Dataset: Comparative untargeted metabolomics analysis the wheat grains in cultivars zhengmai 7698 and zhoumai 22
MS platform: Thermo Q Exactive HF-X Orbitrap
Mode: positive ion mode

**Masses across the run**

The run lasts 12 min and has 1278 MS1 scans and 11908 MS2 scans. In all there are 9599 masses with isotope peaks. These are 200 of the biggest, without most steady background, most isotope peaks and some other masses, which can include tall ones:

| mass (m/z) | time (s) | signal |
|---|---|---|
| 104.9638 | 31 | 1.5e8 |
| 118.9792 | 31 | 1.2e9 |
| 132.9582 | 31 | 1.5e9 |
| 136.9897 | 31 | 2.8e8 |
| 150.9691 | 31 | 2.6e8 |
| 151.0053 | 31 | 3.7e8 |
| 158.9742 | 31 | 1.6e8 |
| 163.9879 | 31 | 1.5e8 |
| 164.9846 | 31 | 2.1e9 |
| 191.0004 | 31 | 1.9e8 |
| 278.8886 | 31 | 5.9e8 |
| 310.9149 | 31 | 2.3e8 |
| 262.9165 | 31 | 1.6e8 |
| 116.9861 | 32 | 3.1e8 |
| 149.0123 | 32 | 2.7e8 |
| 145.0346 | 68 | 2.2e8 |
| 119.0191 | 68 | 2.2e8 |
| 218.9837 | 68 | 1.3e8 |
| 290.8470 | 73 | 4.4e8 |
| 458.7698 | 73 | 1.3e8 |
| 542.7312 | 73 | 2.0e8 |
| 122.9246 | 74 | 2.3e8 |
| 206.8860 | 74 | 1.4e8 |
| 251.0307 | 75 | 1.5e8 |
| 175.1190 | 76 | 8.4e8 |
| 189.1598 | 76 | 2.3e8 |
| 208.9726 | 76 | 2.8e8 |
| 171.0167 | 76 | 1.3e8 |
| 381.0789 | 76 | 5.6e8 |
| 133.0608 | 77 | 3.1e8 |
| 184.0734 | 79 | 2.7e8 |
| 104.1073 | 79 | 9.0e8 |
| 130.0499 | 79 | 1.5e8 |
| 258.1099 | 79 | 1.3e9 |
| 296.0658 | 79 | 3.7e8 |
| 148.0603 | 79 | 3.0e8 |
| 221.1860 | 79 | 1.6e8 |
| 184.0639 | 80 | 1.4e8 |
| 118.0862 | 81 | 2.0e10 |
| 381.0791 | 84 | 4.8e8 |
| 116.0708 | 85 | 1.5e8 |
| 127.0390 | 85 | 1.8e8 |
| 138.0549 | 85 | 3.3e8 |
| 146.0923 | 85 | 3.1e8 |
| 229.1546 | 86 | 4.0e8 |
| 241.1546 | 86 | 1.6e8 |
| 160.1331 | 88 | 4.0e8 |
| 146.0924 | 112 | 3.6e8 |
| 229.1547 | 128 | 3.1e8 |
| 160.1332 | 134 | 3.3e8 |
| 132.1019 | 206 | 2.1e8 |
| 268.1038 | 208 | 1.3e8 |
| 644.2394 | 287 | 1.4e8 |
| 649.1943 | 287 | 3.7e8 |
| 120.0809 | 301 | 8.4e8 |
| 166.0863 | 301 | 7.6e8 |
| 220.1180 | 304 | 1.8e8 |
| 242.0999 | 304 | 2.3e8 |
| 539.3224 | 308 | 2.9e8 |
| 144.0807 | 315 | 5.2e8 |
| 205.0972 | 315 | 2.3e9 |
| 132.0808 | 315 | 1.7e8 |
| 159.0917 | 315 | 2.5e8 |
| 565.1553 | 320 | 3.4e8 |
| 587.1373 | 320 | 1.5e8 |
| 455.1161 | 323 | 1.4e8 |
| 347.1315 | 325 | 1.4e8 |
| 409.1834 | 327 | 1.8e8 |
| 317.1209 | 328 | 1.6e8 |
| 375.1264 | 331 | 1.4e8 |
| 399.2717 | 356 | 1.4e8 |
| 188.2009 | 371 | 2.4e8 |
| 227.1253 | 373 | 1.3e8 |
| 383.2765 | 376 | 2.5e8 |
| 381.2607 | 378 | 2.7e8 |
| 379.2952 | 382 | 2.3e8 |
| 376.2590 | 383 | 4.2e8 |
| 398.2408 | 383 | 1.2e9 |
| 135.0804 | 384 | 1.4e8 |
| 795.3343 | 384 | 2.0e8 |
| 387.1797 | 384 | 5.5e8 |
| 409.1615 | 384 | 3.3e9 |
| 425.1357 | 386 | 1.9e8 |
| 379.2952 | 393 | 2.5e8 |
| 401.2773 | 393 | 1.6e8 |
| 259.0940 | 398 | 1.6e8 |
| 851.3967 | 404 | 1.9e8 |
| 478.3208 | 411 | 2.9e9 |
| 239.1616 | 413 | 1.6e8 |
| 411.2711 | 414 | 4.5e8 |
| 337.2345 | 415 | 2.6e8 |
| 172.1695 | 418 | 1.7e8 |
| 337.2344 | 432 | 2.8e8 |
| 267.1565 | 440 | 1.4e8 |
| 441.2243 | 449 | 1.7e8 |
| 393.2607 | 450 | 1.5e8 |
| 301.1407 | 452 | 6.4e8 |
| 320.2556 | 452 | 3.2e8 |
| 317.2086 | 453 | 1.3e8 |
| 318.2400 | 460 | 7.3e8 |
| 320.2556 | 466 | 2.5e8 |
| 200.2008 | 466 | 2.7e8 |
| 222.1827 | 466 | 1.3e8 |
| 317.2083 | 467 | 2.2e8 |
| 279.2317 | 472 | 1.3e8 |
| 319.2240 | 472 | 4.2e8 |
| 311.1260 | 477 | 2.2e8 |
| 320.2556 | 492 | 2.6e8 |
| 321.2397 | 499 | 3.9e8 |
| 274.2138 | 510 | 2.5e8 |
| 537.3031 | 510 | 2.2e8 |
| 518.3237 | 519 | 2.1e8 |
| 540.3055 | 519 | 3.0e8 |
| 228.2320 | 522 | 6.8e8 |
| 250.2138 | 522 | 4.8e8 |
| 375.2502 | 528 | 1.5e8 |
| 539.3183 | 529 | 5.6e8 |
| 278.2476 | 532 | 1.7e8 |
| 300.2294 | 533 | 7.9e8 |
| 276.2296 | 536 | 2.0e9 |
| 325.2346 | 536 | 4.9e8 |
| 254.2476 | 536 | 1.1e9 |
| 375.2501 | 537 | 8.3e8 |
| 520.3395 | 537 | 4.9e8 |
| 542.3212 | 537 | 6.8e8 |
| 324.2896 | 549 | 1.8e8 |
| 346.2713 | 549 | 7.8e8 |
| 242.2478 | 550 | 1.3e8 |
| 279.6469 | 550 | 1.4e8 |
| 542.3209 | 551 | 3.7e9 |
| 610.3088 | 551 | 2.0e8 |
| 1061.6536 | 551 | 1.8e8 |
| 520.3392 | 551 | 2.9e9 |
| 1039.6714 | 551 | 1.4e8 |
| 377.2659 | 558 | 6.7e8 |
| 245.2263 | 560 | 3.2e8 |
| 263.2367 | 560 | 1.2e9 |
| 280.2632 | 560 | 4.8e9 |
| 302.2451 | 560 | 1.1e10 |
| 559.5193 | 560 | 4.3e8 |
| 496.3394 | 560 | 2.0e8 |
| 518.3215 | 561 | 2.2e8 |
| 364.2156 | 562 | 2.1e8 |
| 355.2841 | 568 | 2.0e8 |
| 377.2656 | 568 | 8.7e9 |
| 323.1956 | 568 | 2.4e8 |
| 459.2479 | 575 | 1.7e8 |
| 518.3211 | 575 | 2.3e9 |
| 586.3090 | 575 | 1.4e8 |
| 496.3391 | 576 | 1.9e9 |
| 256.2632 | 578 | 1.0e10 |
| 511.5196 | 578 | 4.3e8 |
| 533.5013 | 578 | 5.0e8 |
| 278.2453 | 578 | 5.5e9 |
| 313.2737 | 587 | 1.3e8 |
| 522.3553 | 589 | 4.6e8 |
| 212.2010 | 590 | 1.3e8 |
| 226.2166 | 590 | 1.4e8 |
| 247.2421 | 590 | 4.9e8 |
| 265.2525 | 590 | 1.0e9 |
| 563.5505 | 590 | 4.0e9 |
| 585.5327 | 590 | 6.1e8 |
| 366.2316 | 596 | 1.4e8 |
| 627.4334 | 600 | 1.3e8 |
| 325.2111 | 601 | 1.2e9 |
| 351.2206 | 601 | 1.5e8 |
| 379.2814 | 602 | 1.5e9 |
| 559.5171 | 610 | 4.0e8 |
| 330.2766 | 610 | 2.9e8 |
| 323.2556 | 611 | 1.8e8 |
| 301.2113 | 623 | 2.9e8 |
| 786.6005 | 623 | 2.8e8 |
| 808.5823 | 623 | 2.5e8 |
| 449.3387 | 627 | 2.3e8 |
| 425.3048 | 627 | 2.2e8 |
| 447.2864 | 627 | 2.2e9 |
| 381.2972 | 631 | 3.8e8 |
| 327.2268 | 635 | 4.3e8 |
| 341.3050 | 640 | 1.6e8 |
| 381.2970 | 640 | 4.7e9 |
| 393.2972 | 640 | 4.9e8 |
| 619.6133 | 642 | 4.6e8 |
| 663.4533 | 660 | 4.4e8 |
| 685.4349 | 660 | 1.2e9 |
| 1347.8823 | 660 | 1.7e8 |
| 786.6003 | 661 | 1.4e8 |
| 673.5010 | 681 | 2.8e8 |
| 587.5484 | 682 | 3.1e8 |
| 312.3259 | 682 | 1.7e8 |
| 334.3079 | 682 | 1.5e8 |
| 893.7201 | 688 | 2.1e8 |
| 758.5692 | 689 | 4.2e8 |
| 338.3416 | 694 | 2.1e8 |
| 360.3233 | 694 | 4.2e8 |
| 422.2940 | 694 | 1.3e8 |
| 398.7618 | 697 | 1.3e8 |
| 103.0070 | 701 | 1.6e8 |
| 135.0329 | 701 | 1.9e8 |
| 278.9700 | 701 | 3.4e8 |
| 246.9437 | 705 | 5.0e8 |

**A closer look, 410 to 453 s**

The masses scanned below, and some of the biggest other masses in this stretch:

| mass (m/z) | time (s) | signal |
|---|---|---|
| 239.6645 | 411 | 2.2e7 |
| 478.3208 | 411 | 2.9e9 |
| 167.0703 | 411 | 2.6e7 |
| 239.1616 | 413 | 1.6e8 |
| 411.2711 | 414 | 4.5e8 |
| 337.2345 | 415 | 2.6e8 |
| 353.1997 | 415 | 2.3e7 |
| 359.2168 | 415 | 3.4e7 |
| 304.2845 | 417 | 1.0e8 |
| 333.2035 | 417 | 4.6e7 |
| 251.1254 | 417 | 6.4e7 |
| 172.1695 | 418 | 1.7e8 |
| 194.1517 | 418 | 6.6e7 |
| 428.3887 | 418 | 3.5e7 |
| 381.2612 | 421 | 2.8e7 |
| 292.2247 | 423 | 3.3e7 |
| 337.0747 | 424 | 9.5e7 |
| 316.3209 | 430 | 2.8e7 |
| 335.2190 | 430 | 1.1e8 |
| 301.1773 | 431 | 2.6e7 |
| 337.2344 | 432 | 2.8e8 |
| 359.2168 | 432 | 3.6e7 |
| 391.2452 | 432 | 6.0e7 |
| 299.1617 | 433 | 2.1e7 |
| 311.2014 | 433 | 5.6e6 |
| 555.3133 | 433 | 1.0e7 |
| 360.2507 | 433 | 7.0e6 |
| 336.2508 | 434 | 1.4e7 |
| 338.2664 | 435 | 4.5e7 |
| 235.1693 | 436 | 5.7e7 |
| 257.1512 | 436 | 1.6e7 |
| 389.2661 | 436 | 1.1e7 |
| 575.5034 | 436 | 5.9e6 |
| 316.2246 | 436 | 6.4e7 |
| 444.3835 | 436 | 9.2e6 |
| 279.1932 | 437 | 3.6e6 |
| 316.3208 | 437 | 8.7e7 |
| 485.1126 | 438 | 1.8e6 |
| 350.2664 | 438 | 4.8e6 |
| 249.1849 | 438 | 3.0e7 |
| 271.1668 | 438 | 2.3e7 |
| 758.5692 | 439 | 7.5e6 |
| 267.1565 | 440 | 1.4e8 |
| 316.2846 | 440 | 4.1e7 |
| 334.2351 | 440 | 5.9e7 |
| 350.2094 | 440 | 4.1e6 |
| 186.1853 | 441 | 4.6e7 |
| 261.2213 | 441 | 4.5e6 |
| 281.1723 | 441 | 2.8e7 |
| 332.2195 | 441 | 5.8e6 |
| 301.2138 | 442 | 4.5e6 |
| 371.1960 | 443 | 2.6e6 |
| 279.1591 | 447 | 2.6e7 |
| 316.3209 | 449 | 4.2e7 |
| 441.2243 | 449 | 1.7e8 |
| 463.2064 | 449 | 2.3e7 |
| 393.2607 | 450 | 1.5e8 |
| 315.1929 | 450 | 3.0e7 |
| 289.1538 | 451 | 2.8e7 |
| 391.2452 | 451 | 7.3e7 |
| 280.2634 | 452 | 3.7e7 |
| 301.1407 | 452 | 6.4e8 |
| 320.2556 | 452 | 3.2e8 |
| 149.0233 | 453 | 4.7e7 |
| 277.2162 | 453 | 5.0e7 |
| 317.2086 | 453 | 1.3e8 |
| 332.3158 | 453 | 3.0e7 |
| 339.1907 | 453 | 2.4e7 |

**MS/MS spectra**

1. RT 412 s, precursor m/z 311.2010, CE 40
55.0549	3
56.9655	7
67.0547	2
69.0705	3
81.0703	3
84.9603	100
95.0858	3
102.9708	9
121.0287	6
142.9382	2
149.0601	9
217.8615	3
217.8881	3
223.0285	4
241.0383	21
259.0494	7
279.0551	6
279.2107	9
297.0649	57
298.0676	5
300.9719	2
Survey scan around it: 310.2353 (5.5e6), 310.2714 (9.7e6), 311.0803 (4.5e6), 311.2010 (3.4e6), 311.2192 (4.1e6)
Best ion formula, uncertain: C21H27O2+. This spectrum alone may not be enough to confirm it. Much of the strong signal is not assigned to this ion. The spectrum may be mixed.

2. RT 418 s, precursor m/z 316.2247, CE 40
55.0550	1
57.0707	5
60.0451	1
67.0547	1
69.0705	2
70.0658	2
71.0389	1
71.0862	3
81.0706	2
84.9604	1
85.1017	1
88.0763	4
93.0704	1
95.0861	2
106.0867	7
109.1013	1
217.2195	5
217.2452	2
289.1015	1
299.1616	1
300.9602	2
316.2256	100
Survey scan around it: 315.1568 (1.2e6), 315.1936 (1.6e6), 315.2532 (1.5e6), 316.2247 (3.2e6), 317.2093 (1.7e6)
Ion formula C18H31NNaO2+; adduct and structure open. This ion alone may not settle the call.
Peak assignments: 316.2256 C18H31NNaO2+ precursor; 109.1013 C8H13+; 106.0867 C4H12NO2+; 95.0861 C7H11+; 93.0704 C7H9+; 88.0763 C4H10NO+; 85.1017 C6H13+; 81.0706 C6H9+; 71.0862 C5H11+; 70.0658 C4H8N+; 69.0705 C5H9+; 67.0547 C5H7+; 60.0451 C2H6NO+; 57.0707 C4H9+; 55.0550 C4H7+

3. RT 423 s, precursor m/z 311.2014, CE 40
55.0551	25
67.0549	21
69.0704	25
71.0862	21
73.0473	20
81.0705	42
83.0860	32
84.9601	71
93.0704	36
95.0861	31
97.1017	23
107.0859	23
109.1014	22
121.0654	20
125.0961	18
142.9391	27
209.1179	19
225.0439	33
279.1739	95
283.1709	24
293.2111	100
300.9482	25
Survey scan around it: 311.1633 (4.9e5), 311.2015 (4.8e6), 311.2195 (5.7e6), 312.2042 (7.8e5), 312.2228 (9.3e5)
Small ions: 125.0961 C8H13O+, 121.0654 C8H9O+, 109.1014 C8H13+, 107.0859 C8H11+, 97.1017 C7H13+, 95.0861 C7H11+, 93.0704 C7H9+, 83.0860 C6H11+, 81.0705 C6H9+, 71.0862 C5H11+, 69.0704 C5H9+, 67.0549 C5H7+. No confident formula. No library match. The spectrum may be mixed.

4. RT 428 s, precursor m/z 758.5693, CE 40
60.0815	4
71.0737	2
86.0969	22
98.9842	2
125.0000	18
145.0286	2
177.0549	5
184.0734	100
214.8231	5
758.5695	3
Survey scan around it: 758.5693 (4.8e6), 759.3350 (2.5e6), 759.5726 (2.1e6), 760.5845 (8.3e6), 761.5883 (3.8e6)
phosphatidylcholine; PC 34:2; C42H80NO8P; [M+H]+.
Peak assignments: 758.5695 C42H81NO8P+ precursor; 184.0734 C5H15NO4P+; 177.0549 C10H9O3+; 125.0000 C2H6O4P+; 86.0969 C5H12N+

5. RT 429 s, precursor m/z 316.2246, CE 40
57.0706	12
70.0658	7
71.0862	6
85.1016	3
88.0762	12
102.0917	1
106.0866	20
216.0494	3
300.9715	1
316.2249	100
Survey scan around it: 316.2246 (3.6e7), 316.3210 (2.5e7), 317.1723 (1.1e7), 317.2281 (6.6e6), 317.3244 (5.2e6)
Ion formula C18H31NNaO2+; adduct and structure open. This ion alone may not settle the call.
Peak assignments: 316.2249 C18H31NNaO2+ precursor; 106.0866 C4H12NO2+; 88.0762 C4H10NO+; 85.1016 C6H13+; 71.0862 C5H11+; 70.0658 C4H8N+; 57.0706 C4H9+

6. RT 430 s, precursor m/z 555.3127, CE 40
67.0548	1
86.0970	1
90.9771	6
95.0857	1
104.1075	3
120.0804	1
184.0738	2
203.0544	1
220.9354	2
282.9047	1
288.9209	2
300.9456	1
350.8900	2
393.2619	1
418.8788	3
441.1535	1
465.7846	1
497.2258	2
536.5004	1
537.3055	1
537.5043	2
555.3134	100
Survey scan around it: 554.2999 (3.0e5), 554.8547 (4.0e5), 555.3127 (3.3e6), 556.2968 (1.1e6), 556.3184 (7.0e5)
Mass differences fit C6H10O5 to 393.2619. Small ions: 104.1075 C5H14NO+, 95.0857 C7H11+, 86.0970 C5H12N+, 67.0548 C5H7+. Commonly read as 104.1075 (choline), though other structures fit. No confident formula. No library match.

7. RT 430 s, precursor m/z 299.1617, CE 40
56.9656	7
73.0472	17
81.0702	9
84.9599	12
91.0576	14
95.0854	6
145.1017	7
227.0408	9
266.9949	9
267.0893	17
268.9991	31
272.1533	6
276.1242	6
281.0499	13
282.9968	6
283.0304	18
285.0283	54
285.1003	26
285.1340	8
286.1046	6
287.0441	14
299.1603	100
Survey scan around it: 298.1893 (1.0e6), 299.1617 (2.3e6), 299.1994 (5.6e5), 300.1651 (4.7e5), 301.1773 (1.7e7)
Small ions: 145.1017 C11H13+, 95.0854 C7H11+, 81.0702 C6H9+. No confident formula. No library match.

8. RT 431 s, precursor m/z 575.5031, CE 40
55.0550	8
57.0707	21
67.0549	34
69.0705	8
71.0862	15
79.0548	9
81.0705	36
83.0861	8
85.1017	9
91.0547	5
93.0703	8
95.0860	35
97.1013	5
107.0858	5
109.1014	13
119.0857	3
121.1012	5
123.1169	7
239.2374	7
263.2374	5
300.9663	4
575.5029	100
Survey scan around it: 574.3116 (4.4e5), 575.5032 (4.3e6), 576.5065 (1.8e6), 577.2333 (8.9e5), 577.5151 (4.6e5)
C37H67O4+; most likely C37H68O5 as [M+H-H2O]+. No structure assigned.
Peak assignments: 575.5029 C37H67O4+ precursor; 263.2374 C18H31O+; 239.2374 C16H31O+; 123.1169 C9H15+; 121.1012 C9H13+; 119.0857 C9H11+; 109.1014 C8H13+; 107.0858 C8H11+; 97.1013 C7H13+; 95.0860 C7H11+; 93.0703 C7H9+; 91.0547 C7H7+; 85.1017 C6H13+; 83.0861 C6H11+; 81.0705 C6H9+; 79.0548 C6H7+; 71.0862 C5H11+; 69.0705 C5H9+; 67.0549 C5H7+; 57.0707 C4H9+; 55.0550 C4H7+

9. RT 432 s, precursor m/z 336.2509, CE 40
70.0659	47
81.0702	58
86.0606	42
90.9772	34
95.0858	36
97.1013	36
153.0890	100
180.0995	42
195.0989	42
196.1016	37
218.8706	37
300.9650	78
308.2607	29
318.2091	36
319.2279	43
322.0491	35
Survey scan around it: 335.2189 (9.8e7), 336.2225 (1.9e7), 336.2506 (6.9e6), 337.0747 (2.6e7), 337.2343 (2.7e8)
Ion formula C18H35NNaO3+; adduct and structure open. This ion alone may not settle the call.
Peak assignments: 195.0989 C9H16NaO3+; 180.0995 C8H15NNaO2+; 153.0890 C7H14NaO2+; 97.1013 C7H13+; 95.0858 C7H11+; 86.0606 C4H8NO+; 81.0702 C6H9+; 70.0659 C4H8N+

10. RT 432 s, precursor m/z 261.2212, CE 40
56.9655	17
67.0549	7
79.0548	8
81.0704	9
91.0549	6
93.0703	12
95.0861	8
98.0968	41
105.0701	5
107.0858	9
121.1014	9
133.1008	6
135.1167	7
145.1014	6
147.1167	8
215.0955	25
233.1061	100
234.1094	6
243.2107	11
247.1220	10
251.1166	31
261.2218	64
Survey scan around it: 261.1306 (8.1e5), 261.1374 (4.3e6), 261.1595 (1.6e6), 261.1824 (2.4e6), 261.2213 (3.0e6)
Ion formula C18H29O+; adduct and structure open. The spectrum may be mixed.

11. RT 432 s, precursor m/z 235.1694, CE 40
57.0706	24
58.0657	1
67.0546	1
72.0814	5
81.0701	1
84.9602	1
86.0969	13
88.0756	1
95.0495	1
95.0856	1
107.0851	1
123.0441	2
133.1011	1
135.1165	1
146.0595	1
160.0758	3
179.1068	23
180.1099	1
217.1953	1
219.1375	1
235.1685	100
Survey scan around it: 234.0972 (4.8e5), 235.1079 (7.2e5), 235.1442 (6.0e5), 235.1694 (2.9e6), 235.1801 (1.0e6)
Mass differences fit C4H8 to 179.1068. Small ions: 123.0441 C7H7O2+, 86.0969 C5H12N+, 72.0814 C4H10N+, 57.0706 C4H9+. Commonly read as 86.0969 (leucine or isoleucine immonium), though other structures fit. No confident formula. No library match. The spectrum may be mixed.

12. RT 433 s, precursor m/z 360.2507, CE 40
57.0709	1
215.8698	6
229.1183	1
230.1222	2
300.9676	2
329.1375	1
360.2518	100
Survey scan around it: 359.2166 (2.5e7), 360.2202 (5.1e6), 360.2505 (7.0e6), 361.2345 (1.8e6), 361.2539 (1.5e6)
Best ion formula, uncertain: C20H35NNaO3+. This ion alone may not settle the call.

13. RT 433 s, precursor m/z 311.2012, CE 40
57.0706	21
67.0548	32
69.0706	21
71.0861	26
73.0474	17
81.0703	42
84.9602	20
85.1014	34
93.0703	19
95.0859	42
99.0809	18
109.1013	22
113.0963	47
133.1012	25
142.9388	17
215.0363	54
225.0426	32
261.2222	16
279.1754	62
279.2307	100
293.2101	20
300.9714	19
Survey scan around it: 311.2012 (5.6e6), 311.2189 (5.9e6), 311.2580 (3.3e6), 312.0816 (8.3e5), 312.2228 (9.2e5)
Mass differences fit CH4O to 279.1754. Small ions: 133.1012 C10H13+, 113.0963 C7H13O+, 109.1013 C8H13+, 99.0809 C6H11O+, 95.0859 C7H11+, 93.0703 C7H9+, 85.1014 C6H13+, 81.0703 C6H9+, 71.0861 C5H11+, 69.0706 C5H9+, 67.0548 C5H7+, 57.0706 C4H9+. No confident formula. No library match. The spectrum may be mixed.

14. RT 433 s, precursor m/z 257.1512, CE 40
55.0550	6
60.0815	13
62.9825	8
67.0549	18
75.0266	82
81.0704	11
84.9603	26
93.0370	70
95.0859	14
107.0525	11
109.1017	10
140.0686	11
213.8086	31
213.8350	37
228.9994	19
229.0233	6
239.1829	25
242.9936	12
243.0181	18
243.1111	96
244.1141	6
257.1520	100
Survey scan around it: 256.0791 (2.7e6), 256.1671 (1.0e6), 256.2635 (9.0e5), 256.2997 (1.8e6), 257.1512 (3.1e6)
Ion formula C15H22NaO2+; adduct and structure open. This ion alone may not settle the call. The spectrum may be mixed.

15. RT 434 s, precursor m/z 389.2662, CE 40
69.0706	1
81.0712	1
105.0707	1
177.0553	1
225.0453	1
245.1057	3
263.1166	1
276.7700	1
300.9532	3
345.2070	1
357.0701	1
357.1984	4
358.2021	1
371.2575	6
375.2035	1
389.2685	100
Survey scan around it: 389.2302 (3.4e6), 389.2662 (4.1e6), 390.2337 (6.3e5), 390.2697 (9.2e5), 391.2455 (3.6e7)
Mass differences fit H2O to 371.2575. Small ions: 105.0707 C8H9+, 69.0706 C5H9+. No confident formula. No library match.

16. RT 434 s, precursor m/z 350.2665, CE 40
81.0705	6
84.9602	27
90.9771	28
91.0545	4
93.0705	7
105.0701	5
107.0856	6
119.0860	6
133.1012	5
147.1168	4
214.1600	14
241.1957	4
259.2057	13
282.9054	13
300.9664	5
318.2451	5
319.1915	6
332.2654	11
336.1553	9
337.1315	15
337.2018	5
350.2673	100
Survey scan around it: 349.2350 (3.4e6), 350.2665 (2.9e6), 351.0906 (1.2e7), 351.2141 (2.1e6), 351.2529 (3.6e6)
Best ion formula, uncertain: C19H37NNaO3+. This ion alone may not settle the call. The spectrum may be mixed.

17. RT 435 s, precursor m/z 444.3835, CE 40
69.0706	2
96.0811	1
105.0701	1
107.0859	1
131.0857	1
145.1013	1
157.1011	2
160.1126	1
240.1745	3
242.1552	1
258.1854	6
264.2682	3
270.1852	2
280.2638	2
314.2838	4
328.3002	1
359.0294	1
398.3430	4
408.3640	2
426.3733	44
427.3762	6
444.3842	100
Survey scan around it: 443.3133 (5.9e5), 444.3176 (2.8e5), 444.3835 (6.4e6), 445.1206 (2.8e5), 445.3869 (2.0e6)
Best ion formula, uncertain: C29H50NO2+.
Peak assignments: 444.3842 C29H50NO2+ precursor; 426.3733 C29H48NO+; 398.3430 C27H44NO+; 258.1854 C17H24NO+; 240.1745 C17H22N+; 69.0706 C5H9+

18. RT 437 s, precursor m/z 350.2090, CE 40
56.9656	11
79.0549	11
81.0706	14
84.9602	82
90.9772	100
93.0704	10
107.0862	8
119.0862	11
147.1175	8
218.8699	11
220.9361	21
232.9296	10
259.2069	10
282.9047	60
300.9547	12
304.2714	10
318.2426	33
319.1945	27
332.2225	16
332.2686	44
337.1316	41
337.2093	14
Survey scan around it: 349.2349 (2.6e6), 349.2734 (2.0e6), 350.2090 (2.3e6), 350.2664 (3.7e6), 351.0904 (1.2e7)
Small ions: 147.1175 C11H15+, 119.0862 C9H11+, 107.0862 C8H11+, 93.0704 C7H9+, 81.0706 C6H9+, 79.0549 C6H7+. No confident formula. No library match. The spectrum may be mixed.

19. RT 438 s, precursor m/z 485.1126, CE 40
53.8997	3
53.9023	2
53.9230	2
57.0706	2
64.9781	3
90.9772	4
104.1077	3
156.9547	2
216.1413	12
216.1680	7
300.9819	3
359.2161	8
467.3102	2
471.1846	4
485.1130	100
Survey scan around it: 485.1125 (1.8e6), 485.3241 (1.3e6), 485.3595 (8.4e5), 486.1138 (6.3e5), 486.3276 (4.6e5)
Small ions: 104.1077 C5H14NO+, 57.0706 C4H9+. Commonly read as 104.1077 (choline), though other structures fit. No confident formula. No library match. The spectrum may be mixed.

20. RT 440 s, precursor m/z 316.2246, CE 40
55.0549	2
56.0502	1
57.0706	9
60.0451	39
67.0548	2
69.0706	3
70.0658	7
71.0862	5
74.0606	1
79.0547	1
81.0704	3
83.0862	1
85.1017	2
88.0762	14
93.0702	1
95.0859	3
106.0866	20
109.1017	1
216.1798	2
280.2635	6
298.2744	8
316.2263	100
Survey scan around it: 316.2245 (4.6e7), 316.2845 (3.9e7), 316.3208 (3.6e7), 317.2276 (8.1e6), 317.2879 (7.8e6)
Ion formula C18H31NNaO2+; adduct and structure open. This ion alone may not settle the call.
Peak assignments: 316.2263 C18H31NNaO2+ precursor; 106.0866 C4H12NO2+; 95.0859 C7H11+; 88.0762 C4H10NO+; 85.1017 C6H13+; 81.0704 C6H9+; 71.0862 C5H11+; 70.0658 C4H8N+; 69.0706 C5H9+; 67.0548 C5H7+; 60.0451 C2H6NO+; 57.0706 C4H9+; 55.0549 C4H7+

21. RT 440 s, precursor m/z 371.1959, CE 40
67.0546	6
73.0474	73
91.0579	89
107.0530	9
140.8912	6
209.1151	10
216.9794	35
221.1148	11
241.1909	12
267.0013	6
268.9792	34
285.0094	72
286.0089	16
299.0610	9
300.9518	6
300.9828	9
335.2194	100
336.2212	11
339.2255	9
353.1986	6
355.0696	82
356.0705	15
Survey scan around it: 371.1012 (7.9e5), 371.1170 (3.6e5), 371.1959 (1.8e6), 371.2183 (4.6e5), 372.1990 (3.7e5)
Reads as siloxane background ion. The spectrum may be mixed.

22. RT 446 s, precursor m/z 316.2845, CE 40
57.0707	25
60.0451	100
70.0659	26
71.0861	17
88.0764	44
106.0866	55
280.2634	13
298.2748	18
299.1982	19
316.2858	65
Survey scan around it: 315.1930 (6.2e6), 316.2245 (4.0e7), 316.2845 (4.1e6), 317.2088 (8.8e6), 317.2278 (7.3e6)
C18H38NO3+; most likely C18H37NO3 as [M+H]+. No structure assigned. The spectrum may be mixed.
Possible structures for C18H37NO3 [M+H]+ (probability): 2-(hydroxymethyl)-5-tridecylpyrrolidine-3,4-diol, CCCCCCCCCCCCCC1NC(CO)C(O)C1O (0.10); none of these (0.90)
Peak assignments: 316.2858 C18H38NO3+ precursor; 298.2748 C18H36NO2+; 280.2634 C18H34NO+; 106.0866 C4H12NO2+; 88.0764 C4H10NO+; 71.0861 C5H11+; 70.0659 C4H8N+; 60.0451 C2H6NO+; 57.0707 C4H9+

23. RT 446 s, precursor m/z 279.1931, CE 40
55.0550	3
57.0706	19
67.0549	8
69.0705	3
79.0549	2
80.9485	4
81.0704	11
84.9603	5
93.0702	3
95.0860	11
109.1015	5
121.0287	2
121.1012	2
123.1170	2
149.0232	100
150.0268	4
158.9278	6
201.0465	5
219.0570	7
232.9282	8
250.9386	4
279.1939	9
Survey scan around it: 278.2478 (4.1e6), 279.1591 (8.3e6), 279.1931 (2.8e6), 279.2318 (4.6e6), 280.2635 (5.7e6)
Small ions: 109.1015 C8H13+, 95.0860 C7H11+, 81.0704 C6H9+, 67.0549 C5H7+, 57.0706 C4H9+. No confident formula. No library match. The spectrum may be mixed.

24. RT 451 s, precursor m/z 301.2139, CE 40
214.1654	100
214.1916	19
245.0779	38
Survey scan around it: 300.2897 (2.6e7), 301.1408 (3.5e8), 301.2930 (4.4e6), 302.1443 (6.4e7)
Ion formula C18H30NaO2+; adduct and structure open. This ion alone may not settle the call. The spectrum may be mixed.

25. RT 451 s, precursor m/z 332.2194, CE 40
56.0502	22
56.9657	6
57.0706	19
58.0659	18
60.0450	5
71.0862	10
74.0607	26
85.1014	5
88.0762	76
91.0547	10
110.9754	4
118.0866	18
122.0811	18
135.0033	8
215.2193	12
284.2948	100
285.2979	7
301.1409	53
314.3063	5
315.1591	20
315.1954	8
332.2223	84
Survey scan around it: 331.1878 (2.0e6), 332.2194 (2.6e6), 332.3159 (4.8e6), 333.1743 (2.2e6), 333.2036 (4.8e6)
Small ions: 122.0811 C4H12NO3+, 118.0866 C5H12NO2+, 91.0547 C7H7+, 88.0762 C4H10NO+, 85.1014 C6H13+, 74.0607 C3H8NO+, 71.0862 C5H11+, 60.0450 C2H6NO+, 58.0659 C3H8N+, 57.0706 C4H9+, 56.0502 C3H6N+. No confident formula. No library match. The spectrum may be mixed.

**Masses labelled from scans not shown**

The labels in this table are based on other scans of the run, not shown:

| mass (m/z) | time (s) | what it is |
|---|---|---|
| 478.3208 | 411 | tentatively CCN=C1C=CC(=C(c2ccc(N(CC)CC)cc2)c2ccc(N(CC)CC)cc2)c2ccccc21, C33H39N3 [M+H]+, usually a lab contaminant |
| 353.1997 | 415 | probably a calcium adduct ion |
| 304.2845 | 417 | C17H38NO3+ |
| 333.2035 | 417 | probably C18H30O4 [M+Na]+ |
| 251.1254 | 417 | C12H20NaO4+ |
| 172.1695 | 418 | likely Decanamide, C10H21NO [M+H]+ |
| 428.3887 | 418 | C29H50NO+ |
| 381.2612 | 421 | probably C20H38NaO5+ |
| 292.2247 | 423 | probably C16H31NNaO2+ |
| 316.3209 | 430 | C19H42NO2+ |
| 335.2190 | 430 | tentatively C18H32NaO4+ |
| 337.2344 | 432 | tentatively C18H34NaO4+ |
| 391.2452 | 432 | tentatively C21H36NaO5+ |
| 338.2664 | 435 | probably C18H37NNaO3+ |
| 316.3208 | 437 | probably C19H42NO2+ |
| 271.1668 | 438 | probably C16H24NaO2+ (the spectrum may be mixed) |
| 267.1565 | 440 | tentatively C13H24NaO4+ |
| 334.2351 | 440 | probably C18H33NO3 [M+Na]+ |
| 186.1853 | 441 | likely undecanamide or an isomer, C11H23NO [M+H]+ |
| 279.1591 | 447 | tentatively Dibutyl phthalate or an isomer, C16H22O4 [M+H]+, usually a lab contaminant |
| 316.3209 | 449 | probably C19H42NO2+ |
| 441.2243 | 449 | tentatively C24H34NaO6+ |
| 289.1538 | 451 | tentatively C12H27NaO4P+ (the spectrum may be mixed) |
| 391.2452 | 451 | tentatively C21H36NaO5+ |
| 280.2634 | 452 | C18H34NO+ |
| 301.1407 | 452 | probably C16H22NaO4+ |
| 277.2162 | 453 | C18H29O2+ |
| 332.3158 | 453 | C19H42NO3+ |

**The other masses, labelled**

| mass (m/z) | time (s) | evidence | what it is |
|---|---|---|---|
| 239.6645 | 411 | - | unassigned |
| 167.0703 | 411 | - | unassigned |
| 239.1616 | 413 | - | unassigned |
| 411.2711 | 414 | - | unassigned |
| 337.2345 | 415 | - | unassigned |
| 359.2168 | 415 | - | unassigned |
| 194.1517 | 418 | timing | probably [M+Na]+ of the molecule that gives 172.1695 (likely Decanamide) |
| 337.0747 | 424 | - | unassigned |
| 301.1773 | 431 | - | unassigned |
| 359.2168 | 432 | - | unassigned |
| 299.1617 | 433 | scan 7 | unassigned |
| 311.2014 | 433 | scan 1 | tentatively C21H27O2+ (the spectrum may be mixed) |
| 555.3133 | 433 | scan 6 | unassigned |
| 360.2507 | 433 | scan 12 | tentatively C20H35NNaO3+ |
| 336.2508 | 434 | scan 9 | probably C18H35NNaO3+ |
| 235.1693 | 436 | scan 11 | unassigned |
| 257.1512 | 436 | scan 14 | probably C15H22NaO2+ (the spectrum may be mixed) |
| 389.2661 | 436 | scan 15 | unassigned |
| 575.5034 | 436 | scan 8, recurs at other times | probably C37H68O5 [M+H-H2O]+ (perhaps background, or a peak's tail) |
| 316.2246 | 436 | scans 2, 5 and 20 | probably C18H31NNaO2+ |
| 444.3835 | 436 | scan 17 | tentatively C29H50NO2+ |
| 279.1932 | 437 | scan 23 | unassigned |
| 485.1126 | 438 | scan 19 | unassigned |
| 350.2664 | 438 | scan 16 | tentatively C19H37NNaO3+ (the spectrum may be mixed) |
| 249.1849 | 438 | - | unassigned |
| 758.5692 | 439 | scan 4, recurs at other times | PC 34:2, C42H80NO8P [M+H]+ (perhaps background, or a peak's tail) |
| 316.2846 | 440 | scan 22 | probably C18H37NO3 [M+H]+ (the spectrum may be mixed) |
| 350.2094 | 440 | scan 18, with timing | probably [M+K]+ of the molecule that gives 334.2351 (C18H33NO3) |
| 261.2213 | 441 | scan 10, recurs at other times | probably C18H29O+ (the spectrum may be mixed) (perhaps background, or a peak's tail) |
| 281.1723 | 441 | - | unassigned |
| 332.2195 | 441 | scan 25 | unassigned |
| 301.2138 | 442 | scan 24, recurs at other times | probably C18H30NaO2+ (the spectrum may be mixed) (perhaps background, or a peak's tail) |
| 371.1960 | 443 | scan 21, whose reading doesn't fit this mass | unassigned |
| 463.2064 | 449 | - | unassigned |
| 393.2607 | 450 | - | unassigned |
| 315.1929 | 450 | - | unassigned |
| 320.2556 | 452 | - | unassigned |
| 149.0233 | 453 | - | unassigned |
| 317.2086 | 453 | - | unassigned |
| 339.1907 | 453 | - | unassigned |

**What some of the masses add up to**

- At 418 s, 2 masses probably come from one molecule, likely Decanamide (C10H21NO): 172.1695 [M+H]+ and 194.1517 [M+Na]+.
- At 440 s, 2 masses probably come from one molecule, C18H33NO3: 334.2351 [M+Na]+ and 350.2094 [M+K]+.